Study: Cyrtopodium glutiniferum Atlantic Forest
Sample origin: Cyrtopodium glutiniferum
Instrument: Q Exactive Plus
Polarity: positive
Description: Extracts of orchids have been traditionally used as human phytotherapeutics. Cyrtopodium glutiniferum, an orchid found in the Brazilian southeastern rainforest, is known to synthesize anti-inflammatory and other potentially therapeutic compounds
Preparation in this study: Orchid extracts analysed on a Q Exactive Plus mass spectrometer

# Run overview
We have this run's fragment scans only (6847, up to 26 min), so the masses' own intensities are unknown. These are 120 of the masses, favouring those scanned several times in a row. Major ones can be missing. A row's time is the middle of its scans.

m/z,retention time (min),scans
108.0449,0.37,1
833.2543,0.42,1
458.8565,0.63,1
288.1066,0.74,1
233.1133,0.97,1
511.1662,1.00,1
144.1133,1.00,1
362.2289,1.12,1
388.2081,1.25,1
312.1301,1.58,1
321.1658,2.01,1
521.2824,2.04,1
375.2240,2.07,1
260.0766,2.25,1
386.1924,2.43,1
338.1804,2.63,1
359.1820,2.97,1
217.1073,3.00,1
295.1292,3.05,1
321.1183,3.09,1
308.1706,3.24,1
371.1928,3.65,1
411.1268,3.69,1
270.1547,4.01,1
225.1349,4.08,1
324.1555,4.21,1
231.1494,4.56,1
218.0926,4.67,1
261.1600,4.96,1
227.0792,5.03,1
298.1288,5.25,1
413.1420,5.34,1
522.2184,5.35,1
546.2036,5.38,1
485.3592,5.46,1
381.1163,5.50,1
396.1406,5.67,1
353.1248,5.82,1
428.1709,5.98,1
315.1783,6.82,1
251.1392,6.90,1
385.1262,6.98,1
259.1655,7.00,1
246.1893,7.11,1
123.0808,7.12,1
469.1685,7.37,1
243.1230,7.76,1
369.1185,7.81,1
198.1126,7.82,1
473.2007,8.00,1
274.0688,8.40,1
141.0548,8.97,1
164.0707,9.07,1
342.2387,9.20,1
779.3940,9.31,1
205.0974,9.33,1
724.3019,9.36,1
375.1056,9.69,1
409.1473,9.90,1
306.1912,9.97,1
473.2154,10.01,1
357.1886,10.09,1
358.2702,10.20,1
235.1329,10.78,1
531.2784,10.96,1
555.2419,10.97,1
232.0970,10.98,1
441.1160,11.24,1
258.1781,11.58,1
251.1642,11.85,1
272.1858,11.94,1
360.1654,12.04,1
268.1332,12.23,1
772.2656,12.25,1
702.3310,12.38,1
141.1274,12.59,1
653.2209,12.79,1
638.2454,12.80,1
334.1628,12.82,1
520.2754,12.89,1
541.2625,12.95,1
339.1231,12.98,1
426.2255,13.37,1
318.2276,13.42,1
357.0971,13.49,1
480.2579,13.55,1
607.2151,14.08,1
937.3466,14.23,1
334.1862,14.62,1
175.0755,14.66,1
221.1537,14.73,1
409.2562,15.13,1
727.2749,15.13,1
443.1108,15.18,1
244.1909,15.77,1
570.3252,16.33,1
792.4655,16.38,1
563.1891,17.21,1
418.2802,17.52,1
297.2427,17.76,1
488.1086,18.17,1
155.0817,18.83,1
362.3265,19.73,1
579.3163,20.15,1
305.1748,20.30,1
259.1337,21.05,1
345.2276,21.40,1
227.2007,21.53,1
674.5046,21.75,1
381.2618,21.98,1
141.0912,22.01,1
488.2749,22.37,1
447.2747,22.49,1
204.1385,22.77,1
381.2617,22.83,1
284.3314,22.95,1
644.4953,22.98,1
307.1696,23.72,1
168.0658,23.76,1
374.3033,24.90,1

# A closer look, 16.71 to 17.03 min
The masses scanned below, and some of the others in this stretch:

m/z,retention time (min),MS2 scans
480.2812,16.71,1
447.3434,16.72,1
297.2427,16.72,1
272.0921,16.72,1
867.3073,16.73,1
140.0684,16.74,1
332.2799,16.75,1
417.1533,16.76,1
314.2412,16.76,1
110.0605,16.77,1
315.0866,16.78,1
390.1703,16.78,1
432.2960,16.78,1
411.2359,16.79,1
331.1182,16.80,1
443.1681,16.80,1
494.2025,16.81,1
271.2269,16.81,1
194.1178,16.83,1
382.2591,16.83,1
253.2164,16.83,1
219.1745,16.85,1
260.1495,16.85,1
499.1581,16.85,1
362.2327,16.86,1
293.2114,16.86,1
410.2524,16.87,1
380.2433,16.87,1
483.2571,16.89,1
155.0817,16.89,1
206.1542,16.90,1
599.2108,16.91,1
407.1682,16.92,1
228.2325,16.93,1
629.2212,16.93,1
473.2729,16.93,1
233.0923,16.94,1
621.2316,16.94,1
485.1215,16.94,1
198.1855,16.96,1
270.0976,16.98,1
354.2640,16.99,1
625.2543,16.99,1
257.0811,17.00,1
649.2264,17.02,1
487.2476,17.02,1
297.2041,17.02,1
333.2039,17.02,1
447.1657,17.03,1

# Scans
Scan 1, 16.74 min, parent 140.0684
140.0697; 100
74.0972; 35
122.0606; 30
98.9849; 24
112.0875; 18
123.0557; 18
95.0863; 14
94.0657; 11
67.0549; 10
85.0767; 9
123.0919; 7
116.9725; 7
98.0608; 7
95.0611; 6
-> By mass alone: 98.0608 C5H8NO+, 95.0611 C5H7N2+. No confident formula. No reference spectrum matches.

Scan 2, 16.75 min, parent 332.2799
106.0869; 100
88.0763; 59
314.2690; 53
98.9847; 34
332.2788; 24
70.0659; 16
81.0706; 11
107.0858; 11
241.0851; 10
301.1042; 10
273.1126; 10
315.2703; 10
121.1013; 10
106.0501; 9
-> The ion is C18H38NO4+.
Peak formulas, by exact mass: 332.2788 = C18H38NO4+ (precursor); 121.1013 = C9H13+; 107.0858 = C8H11+; 106.0869 = C4H12NO2+; 106.0501 = C3H8NO3+; 88.0763 = C4H10NO+; 81.0706 = C6H9+; 70.0659 = C4H8N+

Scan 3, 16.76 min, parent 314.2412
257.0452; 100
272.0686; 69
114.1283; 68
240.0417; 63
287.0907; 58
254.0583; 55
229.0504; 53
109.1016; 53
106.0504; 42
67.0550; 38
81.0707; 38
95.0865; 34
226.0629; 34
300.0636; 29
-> By mass alone: 114.1283 C7H16N+, 109.1016 C8H13+, 106.0504 C3H8NO3+, 81.0707 C6H9+, 67.0550 C5H7+. No confident formula. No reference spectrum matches.

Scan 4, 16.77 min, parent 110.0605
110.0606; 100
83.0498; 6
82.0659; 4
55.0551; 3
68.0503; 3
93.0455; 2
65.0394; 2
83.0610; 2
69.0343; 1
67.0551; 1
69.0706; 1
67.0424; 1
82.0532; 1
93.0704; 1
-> The ion is C6H8NO+.
Peak formulas, by exact mass: 110.0606 = C6H8NO+ (precursor); 83.0498 = C5H7O+ (HCN lost); 82.0659 = C5H8N+ (CO lost); 69.0343 = C4H5O+ (C2H3N lost); 68.0503 = C4H6N+ (C2H2O lost); 67.0551 = C5H7+ (HNCO lost); 65.0394 = C5H5+ (CH3NO lost); 55.0551 = C4H7+ (C2HNO lost)

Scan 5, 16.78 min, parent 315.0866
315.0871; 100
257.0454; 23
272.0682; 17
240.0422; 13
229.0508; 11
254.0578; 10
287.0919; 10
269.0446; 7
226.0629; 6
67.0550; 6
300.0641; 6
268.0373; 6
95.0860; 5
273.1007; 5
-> The ion is C17H15O6+. May be an in-source fragment.
Peak formulas, by exact mass: 315.0871 = C17H15O6+ (precursor); 300.0641 = C16H12O6+•; 287.0919 = C16H15O5+ (CO lost); 272.0682 = C15H12O5+•; 269.0446 = C15H9O5+ (C2H6O lost); 268.0373 = C15H8O5+•; 257.0454 = C14H9O5+ (C3H6O lost); 254.0578 = C15H10O4+•; 240.0422 = C14H8O4+•; 229.0508 = C13H9O4+ (C4H6O2 lost); 226.0629 = C14H10O3+•; 67.0550 = C5H7+

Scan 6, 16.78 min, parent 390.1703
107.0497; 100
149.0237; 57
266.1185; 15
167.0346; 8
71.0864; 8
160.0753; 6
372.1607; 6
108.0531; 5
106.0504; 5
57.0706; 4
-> Ion formula probably C24H24NO4+.
Peak formulas, by exact mass: 372.1607 = C24H22NO3+ (H2O lost); 266.1185 = C17H16NO2+ (C7H8O2 lost); 167.0346 = C8H7O4+; 149.0237 = C8H5O3+; 107.0497 = C7H7O+; 106.0504 = C3H8NO3+; 71.0864 = C5H11+; 57.0706 = C4H9+

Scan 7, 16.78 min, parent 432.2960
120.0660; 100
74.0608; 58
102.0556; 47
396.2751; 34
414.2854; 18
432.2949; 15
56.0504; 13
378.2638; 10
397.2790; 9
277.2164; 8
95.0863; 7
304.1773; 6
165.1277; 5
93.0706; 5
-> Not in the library, but it fragments like 3-hydroxyhexadecanoyl homoserine (CCCCCCCCCCCCCC(O)CC(=O)NC(CCO)C(=O)O) offset by +58.0055 = +C2H2O2. 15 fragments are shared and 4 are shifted. Likely C22H41NO7, observed as [M+H]+. The formula is firmer than the structure.
Peak formulas, by exact mass: 432.2949 = C22H42NO7+ (precursor); 396.2751 = C22H38NO5+ (2 H2O lost); 120.0660 = C4H10NO3+; 102.0556 = C4H8NO2+; 95.0863 = C7H11+; 93.0706 = C7H9+; 74.0608 = C3H8NO+; 56.0504 = C3H6N+

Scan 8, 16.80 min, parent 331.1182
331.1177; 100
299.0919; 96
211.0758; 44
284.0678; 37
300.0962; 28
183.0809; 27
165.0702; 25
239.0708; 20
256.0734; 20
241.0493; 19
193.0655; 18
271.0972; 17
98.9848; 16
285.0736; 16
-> Likely formula C18H18O6 ([M+H]+, ion C18H19O6+).
Peak formulas, by exact mass: 331.1177 = C18H19O6+ (precursor); 299.0919 = C17H15O5+ (CH4O lost); 271.0972 = C16H15O4+ (C2H4O2 lost); 256.0734 = C15H12O4+•; 239.0708 = C15H11O3+ (C3H8O3 lost); 211.0758 = C14H11O2+ (C4H8O4 lost); 193.0655 = C14H9O+ (C4H10O5 lost); 183.0809 = C13H11O+ (C5H8O5 lost); 165.0702 = C13H9+ (C5H10O6 lost)

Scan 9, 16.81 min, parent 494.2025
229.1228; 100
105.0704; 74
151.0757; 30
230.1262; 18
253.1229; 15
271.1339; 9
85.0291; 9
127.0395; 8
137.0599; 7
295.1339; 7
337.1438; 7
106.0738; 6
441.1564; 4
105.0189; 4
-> Likely formula C24H28O10 ([M+NH4]+, ion C24H32NO10+).
Peak formulas, by exact mass: 441.1564 = C24H25O8+ (2 H2O + NH3 lost); 295.1339 = C19H19O3+ (C5H13NO7 lost); 271.1339 = C17H19O3+; 253.1229 = C17H17O2+; 229.1228 = C15H17O2+; 151.0757 = C9H11O2+; 137.0599 = C8H9O2+; 127.0395 = C6H7O3+; 105.0704 = C8H9+; 105.0189 = C3H5O4+; 85.0291 = C4H5O2+

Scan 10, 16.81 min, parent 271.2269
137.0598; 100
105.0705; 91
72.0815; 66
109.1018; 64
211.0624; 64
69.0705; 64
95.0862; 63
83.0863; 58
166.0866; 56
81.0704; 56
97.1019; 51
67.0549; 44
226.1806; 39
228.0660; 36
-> Likely formula C16H30O3 ([M+H]+, ion C16H31O3+).
Peak formulas, by exact mass: 109.1018 = C8H13+ (C8H18O3 lost); 105.0705 = C8H9+; 97.1019 = C7H13+ (C9H18O3 lost); 95.0862 = C7H11+ (C9H20O3 lost); 83.0863 = C6H11+ (C10H20O3 lost); 81.0704 = C6H9+ (C10H22O3 lost); 69.0705 = C5H9+; 67.0549 = C5H7+

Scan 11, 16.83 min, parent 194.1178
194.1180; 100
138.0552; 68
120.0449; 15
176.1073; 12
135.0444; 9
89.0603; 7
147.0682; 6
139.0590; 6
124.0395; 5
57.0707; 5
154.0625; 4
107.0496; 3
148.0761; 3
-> The ion is C11H16NO2+.
Peak formulas, by exact mass: 194.1180 = C11H16NO2+ (precursor); 176.1073 = C11H14NO+ (H2O lost); 148.0761 = C9H10NO+ (C2H6O lost); 138.0552 = C7H8NO2+ (C4H8 lost); 135.0444 = C8H7O2+ (C3H9N lost); 124.0395 = C6H6NO2+ (C5H10 lost); 120.0449 = C7H6NO+ (C4H10O lost); 107.0496 = C7H7O+ (C4H9NO lost); 57.0707 = C4H9+ (C7H7NO2 lost)

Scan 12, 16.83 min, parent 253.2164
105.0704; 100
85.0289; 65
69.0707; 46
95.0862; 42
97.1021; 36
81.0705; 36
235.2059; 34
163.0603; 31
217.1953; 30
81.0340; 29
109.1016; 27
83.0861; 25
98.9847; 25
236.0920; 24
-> Precursor loses H2O to 235.2059, 2 H2O to 217.1953. By mass alone: 109.1016 C8H13+, 95.0862 C7H11+, 85.0289 C4H5O2+, 83.0861 C6H11+, 81.0705 C6H9+, 81.0340 C5H5O+. No confident formula. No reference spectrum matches.

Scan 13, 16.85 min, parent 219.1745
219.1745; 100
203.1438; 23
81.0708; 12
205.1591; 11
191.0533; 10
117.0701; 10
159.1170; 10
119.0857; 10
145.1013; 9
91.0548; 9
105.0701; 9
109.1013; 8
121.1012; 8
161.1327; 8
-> The ion is C15H23O+.
Peak formulas, by exact mass: 219.1745 = C15H23O+ (precursor); 205.1591 = C14H21O+ (CH2 lost); 203.1438 = C14H19O+ (CH4 lost); 161.1327 = C12H17+ (C3H6O lost); 159.1170 = C12H15+ (C3H8O lost); 145.1013 = C11H13+ (C4H10O lost); 121.1012 = C9H13+ (C6H10O lost); 119.0857 = C9H11+ (C6H12O lost); 117.0701 = C9H9+ (C6H14O lost); 109.1013 = C8H13+ (C7H10O lost); 105.0701 = C8H9+ (C7H14O lost); 91.0548 = C7H7+ (C8H16O lost); 81.0708 = C6H9+ (C9H14O lost)

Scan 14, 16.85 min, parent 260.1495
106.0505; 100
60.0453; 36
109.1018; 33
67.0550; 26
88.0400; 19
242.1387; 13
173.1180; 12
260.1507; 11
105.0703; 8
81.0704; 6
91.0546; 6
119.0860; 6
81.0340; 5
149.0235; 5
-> Likely formula C12H21NO5 ([M+H]+, ion C12H22NO5+).
Peak formulas, by exact mass: 260.1507 = C12H22NO5+ (precursor); 242.1387 = C12H20NO4+ (H2O lost); 173.1180 = C9H17O3+ (C3H5NO2 lost); 119.0860 = C9H11+; 109.1018 = C8H13+ (C4H9NO5 lost); 106.0505 = C3H8NO3+ (C9H14O2 lost); 105.0703 = C8H9+; 91.0546 = C7H7+; 88.0400 = C3H6NO2+ (C9H16O3 lost); 81.0704 = C6H9+ (C6H13NO5 lost); 81.0340 = C5H5O+ (C7H17NO4 lost); 67.0550 = C5H7+ (C7H15NO5 lost); 60.0453 = C2H6NO+

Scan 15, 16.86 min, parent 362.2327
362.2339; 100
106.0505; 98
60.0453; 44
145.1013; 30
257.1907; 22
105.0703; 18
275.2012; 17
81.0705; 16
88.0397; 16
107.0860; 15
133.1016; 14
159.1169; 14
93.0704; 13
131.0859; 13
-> The ion is C21H32NO4+.
Peak formulas, by exact mass: 362.2339 = C21H32NO4+ (precursor); 275.2012 = C18H27O2+ (C3H5NO2 lost); 257.1907 = C18H25O+ (C3H7NO3 lost); 159.1169 = C12H15+; 145.1013 = C11H13+; 133.1016 = C10H13+; 131.0859 = C10H11+; 107.0860 = C8H11+; 106.0505 = C3H8NO3+; 105.0703 = C8H9+; 93.0704 = C7H9+; 88.0397 = C3H6NO2+; 81.0705 = C6H9+; 60.0453 = C2H6NO+

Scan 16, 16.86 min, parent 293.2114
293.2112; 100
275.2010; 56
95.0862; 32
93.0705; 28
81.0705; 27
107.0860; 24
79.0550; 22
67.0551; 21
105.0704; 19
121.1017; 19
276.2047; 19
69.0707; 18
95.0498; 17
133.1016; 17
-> The ion is C18H29O3+.
Peak formulas, by exact mass: 293.2112 = C18H29O3+ (precursor); 275.2010 = C18H27O2+ (H2O lost); 133.1016 = C10H13+ (C8H16O3 lost); 121.1017 = C9H13+ (C9H16O3 lost); 107.0860 = C8H11+ (C10H18O3 lost); 105.0704 = C8H9+ (C10H20O3 lost); 95.0862 = C7H11+ (C11H18O3 lost); 95.0498 = C6H7O+ (C12H22O2 lost); 93.0705 = C7H9+; 81.0705 = C6H9+; 79.0550 = C6H7+; 69.0707 = C5H9+; 67.0551 = C5H7+

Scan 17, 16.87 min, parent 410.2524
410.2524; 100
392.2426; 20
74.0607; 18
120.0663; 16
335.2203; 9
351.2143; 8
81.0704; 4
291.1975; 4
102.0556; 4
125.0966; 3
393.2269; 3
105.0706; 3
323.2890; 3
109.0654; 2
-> Precursor loses NH3 to 393.2269, H2O to 392.2426, C2H5NO2 to 335.2203. By mass alone: 125.0966 C8H13O+, 120.0663 C4H10NO3+, 109.0654 C7H9O+, 105.0706 C8H9+, 102.0556 C4H8NO2+, 81.0704 C6H9+, 74.0607 C3H8NO+. Formula candidates: C20H37NNaO6+, score 0.36. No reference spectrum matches.

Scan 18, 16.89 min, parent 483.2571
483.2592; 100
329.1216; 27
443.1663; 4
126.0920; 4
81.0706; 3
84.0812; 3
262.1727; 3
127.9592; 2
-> By mass alone: 126.0920 C7H12NO+, 84.0812 C5H10N+, 81.0706 C6H9+. No confident formula. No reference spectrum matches.

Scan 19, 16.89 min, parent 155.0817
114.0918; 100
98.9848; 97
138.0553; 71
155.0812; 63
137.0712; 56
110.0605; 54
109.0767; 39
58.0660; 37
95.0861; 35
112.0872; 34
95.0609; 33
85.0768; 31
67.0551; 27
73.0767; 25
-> The ion is C7H11N2O2+.
Peak formulas, by exact mass: 155.0812 = C7H11N2O2+ (precursor); 138.0553 = C7H8NO2+ (NH3 lost); 137.0712 = C7H9N2O+ (H2O lost); 110.0605 = C6H8NO+ (CH3NO lost); 109.0767 = C6H9N2+ (CH2O2 lost); 95.0609 = C5H7N2+ (C2H4O2 lost); 85.0768 = C4H9N2+ (C3H2O2 lost); 73.0767 = C3H9N2+ (C4H2O2 lost); 67.0551 = C5H7+ (C2H4N2O2 lost); 58.0660 = C3H8N+ (C4H3NO2 lost)

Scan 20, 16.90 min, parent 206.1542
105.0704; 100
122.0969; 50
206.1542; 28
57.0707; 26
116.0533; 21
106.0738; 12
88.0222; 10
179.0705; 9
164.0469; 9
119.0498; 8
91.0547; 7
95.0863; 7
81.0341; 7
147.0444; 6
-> Likely formula C13H19NO ([M+H]+, ion C13H20NO+).
Peak formulas, by exact mass: 206.1542 = C13H20NO+ (precursor); 122.0969 = C8H12N+ (C5H8O lost); 119.0498 = C8H7O+ (C5H13N lost); 105.0704 = C8H9+ (C5H11NO lost); 95.0863 = C7H11+ (C6H9NO lost); 91.0547 = C7H7+ (C6H13NO lost); 81.0341 = C5H5O+ (C8H15N lost); 57.0707 = C4H9+ (C9H11NO lost)

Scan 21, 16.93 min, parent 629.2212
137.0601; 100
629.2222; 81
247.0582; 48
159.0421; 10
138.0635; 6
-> Likely formula C30H38O13 ([M+Na]+, ion C30H38NaO13+).
Peak formulas, by exact mass: 629.2222 = C30H38NaO13+ (precursor); 247.0582 = C11H12NaO5+; 159.0421 = C8H8NaO2+; 137.0601 = C8H9O2+

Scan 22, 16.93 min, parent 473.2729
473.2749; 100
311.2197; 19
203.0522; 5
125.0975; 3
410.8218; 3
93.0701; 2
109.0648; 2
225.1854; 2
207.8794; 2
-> Likely formula C22H42O9 ([M+Na]+, ion C22H42NaO9+). This scan alone may not settle the call.
Peak formulas, by exact mass: 473.2749 = C22H42NaO9+ (precursor); 311.2197 = C16H32NaO4+ (C6H10O5 lost); 225.1854 = C14H25O2+; 125.0975 = C8H13O+; 109.0648 = C7H9O+; 93.0701 = C7H9+

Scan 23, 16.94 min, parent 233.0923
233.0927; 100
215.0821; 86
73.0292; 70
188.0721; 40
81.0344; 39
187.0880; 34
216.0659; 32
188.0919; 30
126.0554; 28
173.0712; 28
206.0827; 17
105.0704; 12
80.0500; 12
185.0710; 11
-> The ion is C12H13N2O3+.
Peak formulas, by exact mass: 233.0927 = C12H13N2O3+ (precursor); 216.0659 = C12H10NO3+ (NH3 lost); 215.0821 = C12H11N2O2+ (H2O lost); 206.0827 = C11H12NO3+ (HCN lost); 188.0721 = C11H10NO2+ (CH3NO lost); 187.0880 = C11H11N2O+ (CH2O2 lost); 185.0710 = C11H9N2O+ (CH4O2 lost); 173.0712 = C10H9N2O+ (C2H4O2 lost); 126.0554 = C6H8NO2+ (C6H5NO lost); 105.0704 = C8H9+ (C4H4N2O3 lost); 81.0344 = C5H5O+ (C7H8N2O2 lost); 80.0500 = C5H6N+ (C7H7NO3 lost); 73.0292 = C3H5O2+ (C9H8N2O lost)

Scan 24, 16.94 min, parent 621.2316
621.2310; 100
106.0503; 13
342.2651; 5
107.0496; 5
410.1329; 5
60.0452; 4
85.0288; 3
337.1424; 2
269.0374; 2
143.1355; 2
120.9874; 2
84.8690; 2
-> By mass alone: 107.0496 C7H7O+, 106.0503 C3H8NO3+, 85.0288 C4H5O2+. No confident formula. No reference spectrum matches.

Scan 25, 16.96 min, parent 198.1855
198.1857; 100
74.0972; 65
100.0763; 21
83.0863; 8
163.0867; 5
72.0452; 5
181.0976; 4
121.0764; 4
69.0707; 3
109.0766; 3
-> The ion is C12H24NO+.
Peak formulas, by exact mass: 198.1857 = C12H24NO+ (precursor); 100.0763 = C5H10NO+ (C7H14 lost); 83.0863 = C6H11+ (C6H13NO lost); 74.0972 = C4H12N+ (C8H12O lost); 72.0452 = C3H6NO+ (C9H18 lost); 69.0707 = C5H9+ (C7H15NO lost)

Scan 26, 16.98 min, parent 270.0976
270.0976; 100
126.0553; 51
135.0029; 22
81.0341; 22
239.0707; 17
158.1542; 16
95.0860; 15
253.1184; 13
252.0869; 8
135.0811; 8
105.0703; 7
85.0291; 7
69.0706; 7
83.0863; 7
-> Likely formula C12H15NO6 ([M+H]+, ion C12H16NO6+).
Peak formulas, by exact mass: 270.0976 = C12H16NO6+ (precursor); 252.0869 = C12H14NO5+ (H2O lost); 135.0811 = C9H11O+ (C3H5NO5 lost); 126.0553 = C6H8NO2+ (C6H8O4 lost); 105.0703 = C8H9+ (C4H7NO6 lost); 95.0860 = C7H11+ (C5H5NO6 lost); 85.0291 = C4H5O2+ (C8H11NO4 lost); 83.0863 = C6H11+ (C6H5NO6 lost); 81.0341 = C5H5O+ (C7H11NO5 lost); 69.0706 = C5H9+

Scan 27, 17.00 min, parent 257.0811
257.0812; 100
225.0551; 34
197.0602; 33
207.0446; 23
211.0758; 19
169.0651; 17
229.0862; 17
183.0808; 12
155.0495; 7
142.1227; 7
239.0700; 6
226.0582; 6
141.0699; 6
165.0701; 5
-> The ion is C15H13O4+.
Peak formulas, by exact mass: 257.0812 = C15H13O4+ (precursor); 229.0862 = C14H13O3+ (CO lost); 225.0551 = C14H9O3+ (CH4O lost); 211.0758 = C14H11O2+ (CH2O2 lost); 197.0602 = C13H9O2+ (C2H4O2 lost); 183.0808 = C13H11O+ (C2H2O3 lost); 169.0651 = C12H9O+ (C3H4O3 lost); 165.0701 = C13H9+ (C2H4O4 lost); 155.0495 = C11H7O+ (C4H6O3 lost); 141.0699 = C11H9+ (C4H4O4 lost)

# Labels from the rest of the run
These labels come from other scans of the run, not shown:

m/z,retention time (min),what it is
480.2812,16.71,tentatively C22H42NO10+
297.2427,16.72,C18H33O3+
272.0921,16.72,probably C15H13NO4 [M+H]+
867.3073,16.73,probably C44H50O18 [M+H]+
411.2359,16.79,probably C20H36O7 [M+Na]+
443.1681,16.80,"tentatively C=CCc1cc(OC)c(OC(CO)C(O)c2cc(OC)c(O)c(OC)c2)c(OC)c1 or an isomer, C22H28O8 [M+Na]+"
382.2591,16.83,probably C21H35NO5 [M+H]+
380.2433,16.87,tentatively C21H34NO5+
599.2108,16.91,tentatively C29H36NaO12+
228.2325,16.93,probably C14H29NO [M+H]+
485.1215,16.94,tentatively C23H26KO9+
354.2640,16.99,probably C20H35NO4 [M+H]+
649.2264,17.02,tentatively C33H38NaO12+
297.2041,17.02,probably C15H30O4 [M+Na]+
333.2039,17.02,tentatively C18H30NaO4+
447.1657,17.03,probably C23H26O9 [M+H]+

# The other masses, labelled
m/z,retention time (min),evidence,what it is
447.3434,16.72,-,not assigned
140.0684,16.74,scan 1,not assigned
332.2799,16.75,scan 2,C18H38NO4+
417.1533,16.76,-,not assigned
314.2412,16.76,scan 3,not assigned
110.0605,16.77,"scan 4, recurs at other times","C6H8NO+ (perhaps background, or a peak's tail)"
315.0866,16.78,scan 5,C17H15O6+
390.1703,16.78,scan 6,tentatively C24H24NO4+
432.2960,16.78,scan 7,probably C22H41NO7 [M+H]+
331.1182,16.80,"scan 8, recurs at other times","probably C18H18O6 [M+H]+ (perhaps background, or a peak's tail)"
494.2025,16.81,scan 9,probably C24H28O10 [M+NH4]+
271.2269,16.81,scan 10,probably C16H30O3 [M+H]+
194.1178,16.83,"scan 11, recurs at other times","C11H16NO2+ (perhaps background, or a peak's tail)"
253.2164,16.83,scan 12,not assigned
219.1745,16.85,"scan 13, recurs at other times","C15H23O+ (perhaps background, or a peak's tail)"
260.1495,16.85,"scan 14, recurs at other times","probably C12H21NO5 [M+H]+ (perhaps background, or a peak's tail)"
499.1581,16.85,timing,probably [M+Na]+ of the molecule that gives 494.2025 (C24H28O10)
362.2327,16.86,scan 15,C21H32NO4+
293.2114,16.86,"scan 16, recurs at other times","C18H29O3+ (perhaps background, or a peak's tail)"
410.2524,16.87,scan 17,not assigned
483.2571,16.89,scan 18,not assigned
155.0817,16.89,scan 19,C7H11N2O2+
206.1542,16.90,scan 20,probably C13H19NO [M+H]+
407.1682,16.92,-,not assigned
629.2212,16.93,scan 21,probably C30H38O13 [M+Na]+
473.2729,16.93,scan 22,probably C22H42O9 [M+Na]+
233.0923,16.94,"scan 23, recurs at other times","C12H13N2O3+ (perhaps background, or a peak's tail)"
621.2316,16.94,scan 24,not assigned
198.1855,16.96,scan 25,C12H24NO+
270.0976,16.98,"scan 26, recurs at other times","probably C12H15NO6 [M+H]+ (perhaps background, or a peak's tail)"
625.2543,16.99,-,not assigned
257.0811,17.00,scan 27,C15H13O4+
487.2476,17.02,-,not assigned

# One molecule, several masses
- At 16.81 min, 2 masses probably come from one molecule, C24H28O10: 494.2025 [M+NH4]+ and 499.1581 [M+Na]+.